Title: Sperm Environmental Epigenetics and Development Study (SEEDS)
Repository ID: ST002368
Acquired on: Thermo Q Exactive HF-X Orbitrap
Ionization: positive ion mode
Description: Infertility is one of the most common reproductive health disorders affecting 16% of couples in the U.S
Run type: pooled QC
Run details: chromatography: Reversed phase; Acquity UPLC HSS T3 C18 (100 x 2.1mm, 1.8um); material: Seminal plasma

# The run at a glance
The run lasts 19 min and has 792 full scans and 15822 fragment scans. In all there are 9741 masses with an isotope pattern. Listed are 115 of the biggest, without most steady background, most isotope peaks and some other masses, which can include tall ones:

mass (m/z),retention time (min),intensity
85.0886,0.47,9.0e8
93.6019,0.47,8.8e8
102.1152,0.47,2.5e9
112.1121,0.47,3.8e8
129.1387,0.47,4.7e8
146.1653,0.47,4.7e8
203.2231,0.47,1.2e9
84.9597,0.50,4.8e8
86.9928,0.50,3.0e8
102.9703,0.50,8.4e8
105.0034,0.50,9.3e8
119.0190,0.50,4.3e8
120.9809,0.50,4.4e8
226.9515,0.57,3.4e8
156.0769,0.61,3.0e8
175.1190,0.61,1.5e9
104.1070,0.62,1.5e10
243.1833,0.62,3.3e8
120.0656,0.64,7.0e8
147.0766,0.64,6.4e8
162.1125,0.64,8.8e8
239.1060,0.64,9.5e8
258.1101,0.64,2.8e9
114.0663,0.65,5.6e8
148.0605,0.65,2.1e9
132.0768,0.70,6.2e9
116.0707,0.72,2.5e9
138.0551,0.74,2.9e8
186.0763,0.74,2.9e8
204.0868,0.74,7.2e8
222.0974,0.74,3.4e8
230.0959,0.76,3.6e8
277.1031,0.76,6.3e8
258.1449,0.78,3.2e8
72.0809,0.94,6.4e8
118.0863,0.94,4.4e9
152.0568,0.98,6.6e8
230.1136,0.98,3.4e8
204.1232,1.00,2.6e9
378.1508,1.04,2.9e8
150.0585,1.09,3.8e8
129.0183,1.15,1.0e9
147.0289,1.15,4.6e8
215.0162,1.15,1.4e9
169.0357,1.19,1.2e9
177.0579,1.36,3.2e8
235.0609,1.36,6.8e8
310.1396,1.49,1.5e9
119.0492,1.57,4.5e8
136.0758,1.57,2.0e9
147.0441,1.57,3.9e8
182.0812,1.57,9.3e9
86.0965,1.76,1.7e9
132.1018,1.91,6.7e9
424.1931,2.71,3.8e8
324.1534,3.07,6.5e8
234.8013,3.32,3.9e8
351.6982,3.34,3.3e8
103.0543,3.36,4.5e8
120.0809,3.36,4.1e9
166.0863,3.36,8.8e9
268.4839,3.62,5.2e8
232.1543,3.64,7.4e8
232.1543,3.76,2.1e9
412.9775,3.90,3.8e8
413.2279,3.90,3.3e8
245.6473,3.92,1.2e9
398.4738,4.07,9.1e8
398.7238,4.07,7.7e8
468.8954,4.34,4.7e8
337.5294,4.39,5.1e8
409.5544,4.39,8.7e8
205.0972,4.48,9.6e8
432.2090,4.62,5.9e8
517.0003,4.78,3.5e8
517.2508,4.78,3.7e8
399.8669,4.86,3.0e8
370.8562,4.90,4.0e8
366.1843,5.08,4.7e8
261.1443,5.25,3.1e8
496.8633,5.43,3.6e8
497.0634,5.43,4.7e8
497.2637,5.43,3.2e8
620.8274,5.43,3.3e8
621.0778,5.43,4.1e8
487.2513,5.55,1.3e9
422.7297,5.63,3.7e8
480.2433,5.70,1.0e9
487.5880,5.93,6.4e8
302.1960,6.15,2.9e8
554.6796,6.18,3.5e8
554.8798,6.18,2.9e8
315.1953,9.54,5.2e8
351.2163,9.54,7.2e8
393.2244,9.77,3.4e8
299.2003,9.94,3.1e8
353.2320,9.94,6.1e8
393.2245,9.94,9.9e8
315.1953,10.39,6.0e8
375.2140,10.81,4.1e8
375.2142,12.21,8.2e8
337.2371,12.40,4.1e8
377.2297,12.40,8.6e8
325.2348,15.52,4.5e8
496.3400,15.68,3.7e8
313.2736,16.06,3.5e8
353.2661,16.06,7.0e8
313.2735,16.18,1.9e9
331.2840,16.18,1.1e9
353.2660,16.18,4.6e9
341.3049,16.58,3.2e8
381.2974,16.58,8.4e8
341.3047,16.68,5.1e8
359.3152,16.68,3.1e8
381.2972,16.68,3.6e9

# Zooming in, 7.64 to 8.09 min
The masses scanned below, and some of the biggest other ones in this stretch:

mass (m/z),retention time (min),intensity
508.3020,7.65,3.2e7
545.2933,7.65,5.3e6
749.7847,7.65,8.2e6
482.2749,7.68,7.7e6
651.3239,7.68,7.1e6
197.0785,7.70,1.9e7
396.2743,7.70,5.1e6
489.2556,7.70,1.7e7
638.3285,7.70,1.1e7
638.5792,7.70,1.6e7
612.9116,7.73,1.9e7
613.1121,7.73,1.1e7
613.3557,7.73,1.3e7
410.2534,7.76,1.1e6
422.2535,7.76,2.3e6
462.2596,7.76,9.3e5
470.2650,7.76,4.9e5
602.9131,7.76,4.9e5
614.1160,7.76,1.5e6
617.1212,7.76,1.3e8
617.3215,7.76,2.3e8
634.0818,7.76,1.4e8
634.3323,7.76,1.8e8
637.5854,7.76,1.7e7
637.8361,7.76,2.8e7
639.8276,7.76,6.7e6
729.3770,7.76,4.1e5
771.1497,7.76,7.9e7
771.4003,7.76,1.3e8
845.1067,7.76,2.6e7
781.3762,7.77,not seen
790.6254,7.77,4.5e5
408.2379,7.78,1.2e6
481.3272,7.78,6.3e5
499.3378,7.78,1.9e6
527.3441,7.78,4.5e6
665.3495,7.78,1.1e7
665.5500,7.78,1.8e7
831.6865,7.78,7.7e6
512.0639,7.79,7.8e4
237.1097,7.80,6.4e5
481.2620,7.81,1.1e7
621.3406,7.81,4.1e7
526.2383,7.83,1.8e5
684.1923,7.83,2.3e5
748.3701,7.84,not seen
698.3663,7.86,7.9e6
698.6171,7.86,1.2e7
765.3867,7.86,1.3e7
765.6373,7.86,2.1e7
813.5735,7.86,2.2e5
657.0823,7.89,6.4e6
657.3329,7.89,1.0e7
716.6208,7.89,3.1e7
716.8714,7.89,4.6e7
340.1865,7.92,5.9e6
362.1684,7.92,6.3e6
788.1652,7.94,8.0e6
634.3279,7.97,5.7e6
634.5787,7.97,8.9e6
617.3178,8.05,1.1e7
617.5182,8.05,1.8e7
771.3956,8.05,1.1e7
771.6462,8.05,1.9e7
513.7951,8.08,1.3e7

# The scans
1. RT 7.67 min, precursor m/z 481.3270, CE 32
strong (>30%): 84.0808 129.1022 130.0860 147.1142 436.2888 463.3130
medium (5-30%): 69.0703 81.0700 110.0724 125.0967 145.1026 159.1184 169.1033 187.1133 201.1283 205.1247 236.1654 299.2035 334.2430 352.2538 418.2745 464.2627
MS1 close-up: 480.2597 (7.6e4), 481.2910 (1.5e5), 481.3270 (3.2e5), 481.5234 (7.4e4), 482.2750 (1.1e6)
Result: Ion formula C26H45N2O6+; adduct and structure open. A better scan would help confirm this. The spectrum may be mixed.

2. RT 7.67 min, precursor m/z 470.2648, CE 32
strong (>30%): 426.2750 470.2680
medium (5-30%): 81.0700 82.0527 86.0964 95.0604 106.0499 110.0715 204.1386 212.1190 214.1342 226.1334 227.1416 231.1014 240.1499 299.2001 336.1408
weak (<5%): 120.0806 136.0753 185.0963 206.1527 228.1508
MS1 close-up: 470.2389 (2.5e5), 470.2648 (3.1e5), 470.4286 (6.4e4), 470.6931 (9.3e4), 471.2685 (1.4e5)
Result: Precursor loses CO2 to 426.2750. Assigned product ions: 426.2750 C25H36N3O3+, 226.1334 C14H16N3+, 204.1386 C13H18NO+. Tentative composition C26H36N3O5+. The spectrum may be mixed.

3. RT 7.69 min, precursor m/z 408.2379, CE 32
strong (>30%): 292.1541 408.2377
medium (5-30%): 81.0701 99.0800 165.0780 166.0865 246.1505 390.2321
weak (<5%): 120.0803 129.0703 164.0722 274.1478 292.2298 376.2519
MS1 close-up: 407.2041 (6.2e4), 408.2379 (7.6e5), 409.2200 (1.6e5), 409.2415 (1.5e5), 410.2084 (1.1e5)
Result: Assigned product ions: 292.1541 C16H22NO4+, 166.0865 C9H12NO2+, 120.0803 C8H10N+, 99.0800 C6H11O+, 81.0701 C6H9+. Ion formula C22H34NO6+; adduct and structure open.

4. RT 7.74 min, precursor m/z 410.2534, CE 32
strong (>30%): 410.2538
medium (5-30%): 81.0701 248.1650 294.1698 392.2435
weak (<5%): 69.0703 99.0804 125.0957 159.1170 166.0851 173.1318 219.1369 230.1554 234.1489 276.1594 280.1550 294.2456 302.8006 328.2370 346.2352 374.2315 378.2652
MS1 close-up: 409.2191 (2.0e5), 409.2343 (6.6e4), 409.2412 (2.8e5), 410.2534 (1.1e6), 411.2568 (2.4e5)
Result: Peaks explained: 392.2435 C22H34NO5+, 294.1698 C16H24NO4+. Ion formula C22H36NO6+; adduct and structure open.

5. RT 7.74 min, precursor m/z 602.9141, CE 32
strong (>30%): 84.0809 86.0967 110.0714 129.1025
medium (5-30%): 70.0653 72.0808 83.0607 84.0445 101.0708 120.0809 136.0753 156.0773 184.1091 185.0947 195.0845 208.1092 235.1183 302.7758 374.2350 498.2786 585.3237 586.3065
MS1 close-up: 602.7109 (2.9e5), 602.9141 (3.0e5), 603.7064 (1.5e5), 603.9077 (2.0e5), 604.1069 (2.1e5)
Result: Small ions: 129.1025 C6H13N2O+, 110.0714 C5H8N3+, 86.0967 C5H12N+, 84.0809 C5H10N+, 84.0445 C4H6NO+. Commonly read as 110.0714 (histidine immonium), 86.0967 (leucine or isoleucine immonium), 84.0809 (lysine or pipecolate immonium), though other structures fit. No formula scored well. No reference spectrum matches. The spectrum may be mixed.

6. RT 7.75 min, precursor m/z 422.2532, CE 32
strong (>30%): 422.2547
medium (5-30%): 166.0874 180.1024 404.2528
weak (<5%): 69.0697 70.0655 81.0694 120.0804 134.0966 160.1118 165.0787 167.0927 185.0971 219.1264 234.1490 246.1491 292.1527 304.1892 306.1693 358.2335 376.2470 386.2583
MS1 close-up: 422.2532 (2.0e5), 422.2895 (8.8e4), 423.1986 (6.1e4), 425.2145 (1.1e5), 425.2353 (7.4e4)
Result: Precursor loses CH2O2 to 376.2470. Assigned product ions: 246.1491 C15H20NO2+, 180.1024 C10H14NO2+, 166.0874 C9H12NO2+, 70.0655 C4H8N+. Tentative composition C23H36NO6+.

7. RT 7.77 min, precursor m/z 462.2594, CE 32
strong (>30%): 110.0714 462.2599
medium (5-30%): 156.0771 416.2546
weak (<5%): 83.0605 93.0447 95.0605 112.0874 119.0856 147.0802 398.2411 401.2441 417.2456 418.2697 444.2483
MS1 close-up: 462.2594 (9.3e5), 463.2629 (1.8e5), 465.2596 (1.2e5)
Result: Assigned product ions: 416.2546 C23H34N3O4+, 156.0771 C6H10N3O2+, 110.0714 C5H8N3+, 95.0605 C5H7N2+. Ion C24H36N3O6+, likely [M+H]+ of C24H35N3O6; structure open. Class: Carboxylic acids and derivatives.

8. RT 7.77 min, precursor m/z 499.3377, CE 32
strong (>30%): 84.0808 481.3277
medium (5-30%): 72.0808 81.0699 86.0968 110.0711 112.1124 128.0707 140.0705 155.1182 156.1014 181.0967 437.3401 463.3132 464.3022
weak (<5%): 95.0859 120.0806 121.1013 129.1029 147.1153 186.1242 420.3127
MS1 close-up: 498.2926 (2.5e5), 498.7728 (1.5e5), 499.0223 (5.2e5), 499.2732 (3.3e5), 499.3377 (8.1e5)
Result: Precursor loses H2O to 481.3277. Fragments: 481.3277 C26H45N2O6+, 464.3022 C26H42NO6+, 181.0967 C9H13N2O2+, 140.0705 C7H10NO2+, 84.0808 C5H10N+, 72.0808 C4H10N+. Tentative composition C26H47N2O7+. The spectrum may be mixed.

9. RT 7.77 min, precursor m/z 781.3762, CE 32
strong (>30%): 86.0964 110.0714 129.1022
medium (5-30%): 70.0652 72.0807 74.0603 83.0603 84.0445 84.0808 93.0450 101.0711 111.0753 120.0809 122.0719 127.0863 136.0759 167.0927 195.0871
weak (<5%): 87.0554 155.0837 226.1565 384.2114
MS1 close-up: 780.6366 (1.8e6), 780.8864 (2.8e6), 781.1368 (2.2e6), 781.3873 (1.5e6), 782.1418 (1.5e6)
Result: Small ions: 129.1022 C6H13N2O+, 120.0809 C8H10N+, 110.0714 C5H8N3+, 86.0964 C5H12N+, 84.0808 C5H10N+. Commonly read as 120.0809 (phenylalanine immonium), 110.0714 (histidine immonium), 86.0964 (leucine or isoleucine immonium), though other structures fit. No formula scored well. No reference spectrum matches.

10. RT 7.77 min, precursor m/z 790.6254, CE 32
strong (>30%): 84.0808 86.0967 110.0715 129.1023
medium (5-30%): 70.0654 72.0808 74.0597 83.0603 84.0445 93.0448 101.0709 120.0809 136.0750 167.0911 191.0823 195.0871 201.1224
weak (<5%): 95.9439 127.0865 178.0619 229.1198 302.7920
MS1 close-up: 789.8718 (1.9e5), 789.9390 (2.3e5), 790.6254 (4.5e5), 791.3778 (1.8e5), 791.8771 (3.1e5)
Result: Small ions: 129.1023 C6H13N2O+, 120.0809 C8H10N+, 110.0715 C5H8N3+, 86.0967 C5H12N+, 84.0808 C5H10N+. Commonly read as 120.0809 (phenylalanine immonium), 110.0715 (histidine immonium), 86.0967 (leucine or isoleucine immonium), though other structures fit. No formula scored well. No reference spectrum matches.

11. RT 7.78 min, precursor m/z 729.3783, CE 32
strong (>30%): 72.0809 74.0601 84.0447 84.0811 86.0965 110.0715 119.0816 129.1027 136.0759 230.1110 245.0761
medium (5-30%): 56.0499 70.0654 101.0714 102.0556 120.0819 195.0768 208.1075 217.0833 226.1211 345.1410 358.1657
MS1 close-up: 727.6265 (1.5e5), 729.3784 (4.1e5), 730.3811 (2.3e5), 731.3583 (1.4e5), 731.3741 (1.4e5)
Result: Small ions: 136.0759 C8H10NO+, 119.0816 C4H11N2O2+, 110.0715 C5H8N3+, 86.0965 C5H12N+, 74.0601 C3H8NO+. Commonly read as 136.0759 (tyrosine immonium), 110.0715 (histidine immonium), 86.0965 (leucine or isoleucine immonium), though other structures fit. No formula scored well. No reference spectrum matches.

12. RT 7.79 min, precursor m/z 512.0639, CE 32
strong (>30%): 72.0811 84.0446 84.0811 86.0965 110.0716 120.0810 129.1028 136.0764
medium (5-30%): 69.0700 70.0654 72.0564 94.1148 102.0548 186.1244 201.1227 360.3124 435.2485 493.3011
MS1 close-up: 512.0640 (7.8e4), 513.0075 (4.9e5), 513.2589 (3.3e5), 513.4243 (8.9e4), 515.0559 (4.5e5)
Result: Small ions: 120.0810 C8H10N+, 110.0716 C5H8N3+, 86.0965 C5H12N+, 84.0811 C5H10N+, 72.0811 C4H10N+. Commonly read as 120.0810 (phenylalanine immonium), 110.0716 (histidine immonium), 86.0965 (leucine or isoleucine immonium), though other structures fit. No formula scored well. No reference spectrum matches.

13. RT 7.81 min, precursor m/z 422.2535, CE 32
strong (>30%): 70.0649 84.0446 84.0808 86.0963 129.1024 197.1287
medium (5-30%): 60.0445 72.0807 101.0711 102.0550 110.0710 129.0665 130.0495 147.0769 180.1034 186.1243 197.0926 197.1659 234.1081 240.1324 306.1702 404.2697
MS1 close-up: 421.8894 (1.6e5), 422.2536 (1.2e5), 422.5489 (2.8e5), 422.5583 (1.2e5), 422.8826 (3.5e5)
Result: Tentative composition C23H36NO6+. A better scan would help confirm this. The spectrum may be mixed.

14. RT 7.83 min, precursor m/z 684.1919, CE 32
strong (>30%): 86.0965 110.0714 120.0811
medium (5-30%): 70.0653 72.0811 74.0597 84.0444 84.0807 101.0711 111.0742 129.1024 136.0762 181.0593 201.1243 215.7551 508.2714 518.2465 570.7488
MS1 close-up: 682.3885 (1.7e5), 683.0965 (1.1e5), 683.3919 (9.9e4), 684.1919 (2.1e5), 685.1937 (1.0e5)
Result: Small ions: 129.1024 C6H13N2O+, 120.0811 C8H10N+, 110.0714 C5H8N3+, 86.0965 C5H12N+, 84.0444 C4H6NO+. Commonly read as 120.0811 (phenylalanine immonium), 110.0714 (histidine immonium), 86.0965 (leucine or isoleucine immonium), though other structures fit. No formula scored well. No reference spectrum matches.

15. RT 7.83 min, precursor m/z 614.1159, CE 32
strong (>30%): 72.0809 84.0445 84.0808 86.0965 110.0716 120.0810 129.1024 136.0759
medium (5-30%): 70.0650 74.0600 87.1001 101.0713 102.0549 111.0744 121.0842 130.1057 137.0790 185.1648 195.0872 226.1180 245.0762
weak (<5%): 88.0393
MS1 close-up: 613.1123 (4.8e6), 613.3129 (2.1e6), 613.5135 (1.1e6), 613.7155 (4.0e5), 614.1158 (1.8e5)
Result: Small ions: 136.0759 C8H10NO+, 129.1024 C6H13N2O+, 120.0810 C8H10N+, 110.0716 C5H8N3+, 86.0965 C5H12N+. Commonly read as 136.0759 (tyrosine immonium), 120.0810 (phenylalanine immonium), 110.0716 (histidine immonium), though other structures fit. No formula scored well. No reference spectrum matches. The spectrum may be mixed.

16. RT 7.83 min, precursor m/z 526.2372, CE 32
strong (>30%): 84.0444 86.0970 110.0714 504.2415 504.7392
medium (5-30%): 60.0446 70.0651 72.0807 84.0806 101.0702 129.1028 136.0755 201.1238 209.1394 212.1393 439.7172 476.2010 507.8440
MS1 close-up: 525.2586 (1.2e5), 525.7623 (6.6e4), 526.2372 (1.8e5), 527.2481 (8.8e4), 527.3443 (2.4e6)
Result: Small ions: 110.0714 C5H8N3+, 86.0970 C5H12N+, 84.0806 C5H10N+, 84.0444 C4H6NO+, 72.0807 C4H10N+. Commonly read as 110.0714 (histidine immonium), 86.0970 (leucine or isoleucine immonium), 84.0806 (lysine or pipecolate immonium), though other structures fit. No formula scored well. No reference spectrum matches.

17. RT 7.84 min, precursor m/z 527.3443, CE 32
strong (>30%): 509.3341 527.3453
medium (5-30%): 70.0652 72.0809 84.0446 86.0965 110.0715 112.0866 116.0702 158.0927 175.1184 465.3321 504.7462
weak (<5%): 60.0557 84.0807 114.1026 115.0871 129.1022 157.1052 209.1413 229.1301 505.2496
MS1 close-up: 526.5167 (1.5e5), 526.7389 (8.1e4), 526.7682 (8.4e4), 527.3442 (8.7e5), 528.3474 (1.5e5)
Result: Precursor loses H2O to 509.3341. Fragment formulas: 509.3341 C26H45N4O6+, 175.1184 C6H15N4O2+, 110.0715 C5H8N3+, 70.0652 C4H8N+. Tentative composition C26H47N4O7+.

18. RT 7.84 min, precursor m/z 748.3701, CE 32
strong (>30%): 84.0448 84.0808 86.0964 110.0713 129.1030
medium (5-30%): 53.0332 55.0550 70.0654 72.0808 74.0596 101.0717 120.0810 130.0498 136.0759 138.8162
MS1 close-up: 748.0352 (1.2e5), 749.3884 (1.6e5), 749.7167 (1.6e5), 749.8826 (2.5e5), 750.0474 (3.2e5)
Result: Small ions: 129.1030 C6H13N2O+, 110.0713 C5H8N3+, 86.0964 C5H12N+, 84.0808 C5H10N+, 84.0448 C4H6NO+. Commonly read as 110.0713 (histidine immonium), 86.0964 (leucine or isoleucine immonium), 84.0808 (lysine or pipecolate immonium), though other structures fit. No formula scored well. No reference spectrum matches.

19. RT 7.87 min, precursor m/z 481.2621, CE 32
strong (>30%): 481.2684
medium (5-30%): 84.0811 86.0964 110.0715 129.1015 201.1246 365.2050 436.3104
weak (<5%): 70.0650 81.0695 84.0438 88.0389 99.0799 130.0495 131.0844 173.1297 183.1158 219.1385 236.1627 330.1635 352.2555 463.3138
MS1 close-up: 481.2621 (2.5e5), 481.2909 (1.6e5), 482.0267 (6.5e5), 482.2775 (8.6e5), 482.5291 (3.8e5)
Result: Small ions: 130.0495 C5H8NO3+, 110.0715 C5H8N3+, 86.0964 C5H12N+, 84.0811 C5H10N+, 81.0695 C6H9+. Commonly read as 110.0715 (histidine immonium), 86.0964 (leucine or isoleucine immonium), 84.0811 (lysine or pipecolate immonium), though other structures fit. No formula scored well. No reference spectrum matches. The spectrum may be mixed.

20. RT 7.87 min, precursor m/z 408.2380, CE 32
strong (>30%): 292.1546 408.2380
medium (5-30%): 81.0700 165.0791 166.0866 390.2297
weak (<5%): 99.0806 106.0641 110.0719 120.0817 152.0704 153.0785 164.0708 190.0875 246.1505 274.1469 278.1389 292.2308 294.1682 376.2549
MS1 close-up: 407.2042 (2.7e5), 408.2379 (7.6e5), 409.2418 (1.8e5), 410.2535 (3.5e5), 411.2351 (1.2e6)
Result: Peaks explained: 292.1546 C16H22NO4+, 166.0866 C9H12NO2+. Ion formula C22H34NO6+; adduct and structure open.

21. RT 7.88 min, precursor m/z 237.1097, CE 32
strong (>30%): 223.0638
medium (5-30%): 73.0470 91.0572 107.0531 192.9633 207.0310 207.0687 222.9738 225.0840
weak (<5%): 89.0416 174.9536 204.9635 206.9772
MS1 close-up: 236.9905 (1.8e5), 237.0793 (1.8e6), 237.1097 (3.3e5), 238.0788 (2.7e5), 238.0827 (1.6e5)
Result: Likely siloxane background ion. The spectrum may be mixed.

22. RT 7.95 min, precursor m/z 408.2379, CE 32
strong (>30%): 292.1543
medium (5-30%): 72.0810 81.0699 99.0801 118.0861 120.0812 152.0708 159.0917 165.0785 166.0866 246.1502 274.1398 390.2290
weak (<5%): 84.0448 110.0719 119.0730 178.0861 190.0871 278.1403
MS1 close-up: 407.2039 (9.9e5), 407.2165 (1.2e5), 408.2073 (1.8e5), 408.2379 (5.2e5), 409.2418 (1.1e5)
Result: Assigned product ions: 292.1543 C16H22NO4+, 166.0866 C9H12NO2+, 81.0699 C6H9+. Ion formula C22H34NO6+; adduct and structure open.

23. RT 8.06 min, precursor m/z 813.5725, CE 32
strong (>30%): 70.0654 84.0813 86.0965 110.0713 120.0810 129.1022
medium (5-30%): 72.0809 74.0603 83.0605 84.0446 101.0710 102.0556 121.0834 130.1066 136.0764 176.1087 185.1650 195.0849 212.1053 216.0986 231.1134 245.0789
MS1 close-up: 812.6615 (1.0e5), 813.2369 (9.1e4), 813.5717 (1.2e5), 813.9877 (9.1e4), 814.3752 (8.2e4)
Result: Small ions: 129.1022 C6H13N2O+, 120.0810 C8H10N+, 110.0713 C5H8N3+, 86.0965 C5H12N+, 84.0813 C5H10N+. Commonly read as 120.0810 (phenylalanine immonium), 110.0713 (histidine immonium), 86.0965 (leucine or isoleucine immonium), though other structures fit. No formula scored well. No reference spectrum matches. The spectrum may be mixed.

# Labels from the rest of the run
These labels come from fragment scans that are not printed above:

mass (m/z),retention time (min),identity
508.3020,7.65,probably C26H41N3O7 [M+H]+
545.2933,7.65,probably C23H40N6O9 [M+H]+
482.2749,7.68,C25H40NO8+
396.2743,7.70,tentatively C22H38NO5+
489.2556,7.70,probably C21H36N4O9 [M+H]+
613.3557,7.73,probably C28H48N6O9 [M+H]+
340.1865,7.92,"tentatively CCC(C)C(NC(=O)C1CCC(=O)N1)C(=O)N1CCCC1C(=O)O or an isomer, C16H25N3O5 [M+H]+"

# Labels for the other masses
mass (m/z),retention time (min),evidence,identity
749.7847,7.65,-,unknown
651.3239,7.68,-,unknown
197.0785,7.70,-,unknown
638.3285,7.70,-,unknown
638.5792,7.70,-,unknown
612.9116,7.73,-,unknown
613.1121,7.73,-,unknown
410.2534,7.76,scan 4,C22H36NO6+
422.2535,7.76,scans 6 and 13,tentatively C23H36NO6+
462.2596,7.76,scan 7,probably C24H35N3O6 [M+H]+
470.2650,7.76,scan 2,tentatively C26H36N3O5+ (the spectrum may be mixed)
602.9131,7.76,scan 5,unknown
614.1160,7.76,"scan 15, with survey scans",probably an isotope peak of 613.1121
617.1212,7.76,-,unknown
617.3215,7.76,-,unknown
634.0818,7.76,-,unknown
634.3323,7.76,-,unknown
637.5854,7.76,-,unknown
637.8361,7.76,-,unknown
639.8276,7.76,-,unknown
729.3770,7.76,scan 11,unknown
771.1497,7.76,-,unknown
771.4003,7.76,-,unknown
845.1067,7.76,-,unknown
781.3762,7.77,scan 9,unknown
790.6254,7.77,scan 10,unknown
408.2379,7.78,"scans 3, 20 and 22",C22H34NO6+
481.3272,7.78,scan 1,probably C26H45N2O6+ (the spectrum may be mixed)
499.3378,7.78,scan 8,tentatively C26H47N2O7+ (the spectrum may be mixed)
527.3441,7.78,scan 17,tentatively C26H47N4O7+
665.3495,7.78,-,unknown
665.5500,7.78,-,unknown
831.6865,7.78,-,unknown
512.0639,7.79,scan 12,unknown
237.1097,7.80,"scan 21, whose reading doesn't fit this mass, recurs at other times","unknown (perhaps background, or a peak's tail)"
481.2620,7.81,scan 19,unknown
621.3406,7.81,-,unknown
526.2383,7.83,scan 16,unknown
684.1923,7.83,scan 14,unknown
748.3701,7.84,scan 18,unknown
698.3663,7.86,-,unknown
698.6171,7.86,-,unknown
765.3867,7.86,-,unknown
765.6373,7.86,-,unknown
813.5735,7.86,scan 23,unknown
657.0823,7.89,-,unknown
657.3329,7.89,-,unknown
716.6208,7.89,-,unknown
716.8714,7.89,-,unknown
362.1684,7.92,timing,probably [M+Na]+ of the molecule that gives 340.1865 (tentatively CCC(C)C(NC(=O)C1CCC(=O)N1)C(=O)N1CCCC1C(=O)O or an isomer)
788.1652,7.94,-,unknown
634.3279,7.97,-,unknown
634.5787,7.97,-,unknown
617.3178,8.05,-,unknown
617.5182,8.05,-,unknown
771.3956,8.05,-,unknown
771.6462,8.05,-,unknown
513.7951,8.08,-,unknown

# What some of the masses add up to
- At 7.92 min, 2 masses probably come from one molecule, tentatively CCC(C)C(NC(=O)C1CCC(=O)N1)C(=O)N1CCCC1C(=O)O or an isomer (C16H25N3O5): 340.1865 [M+H]+ and 362.1684 [M+Na]+.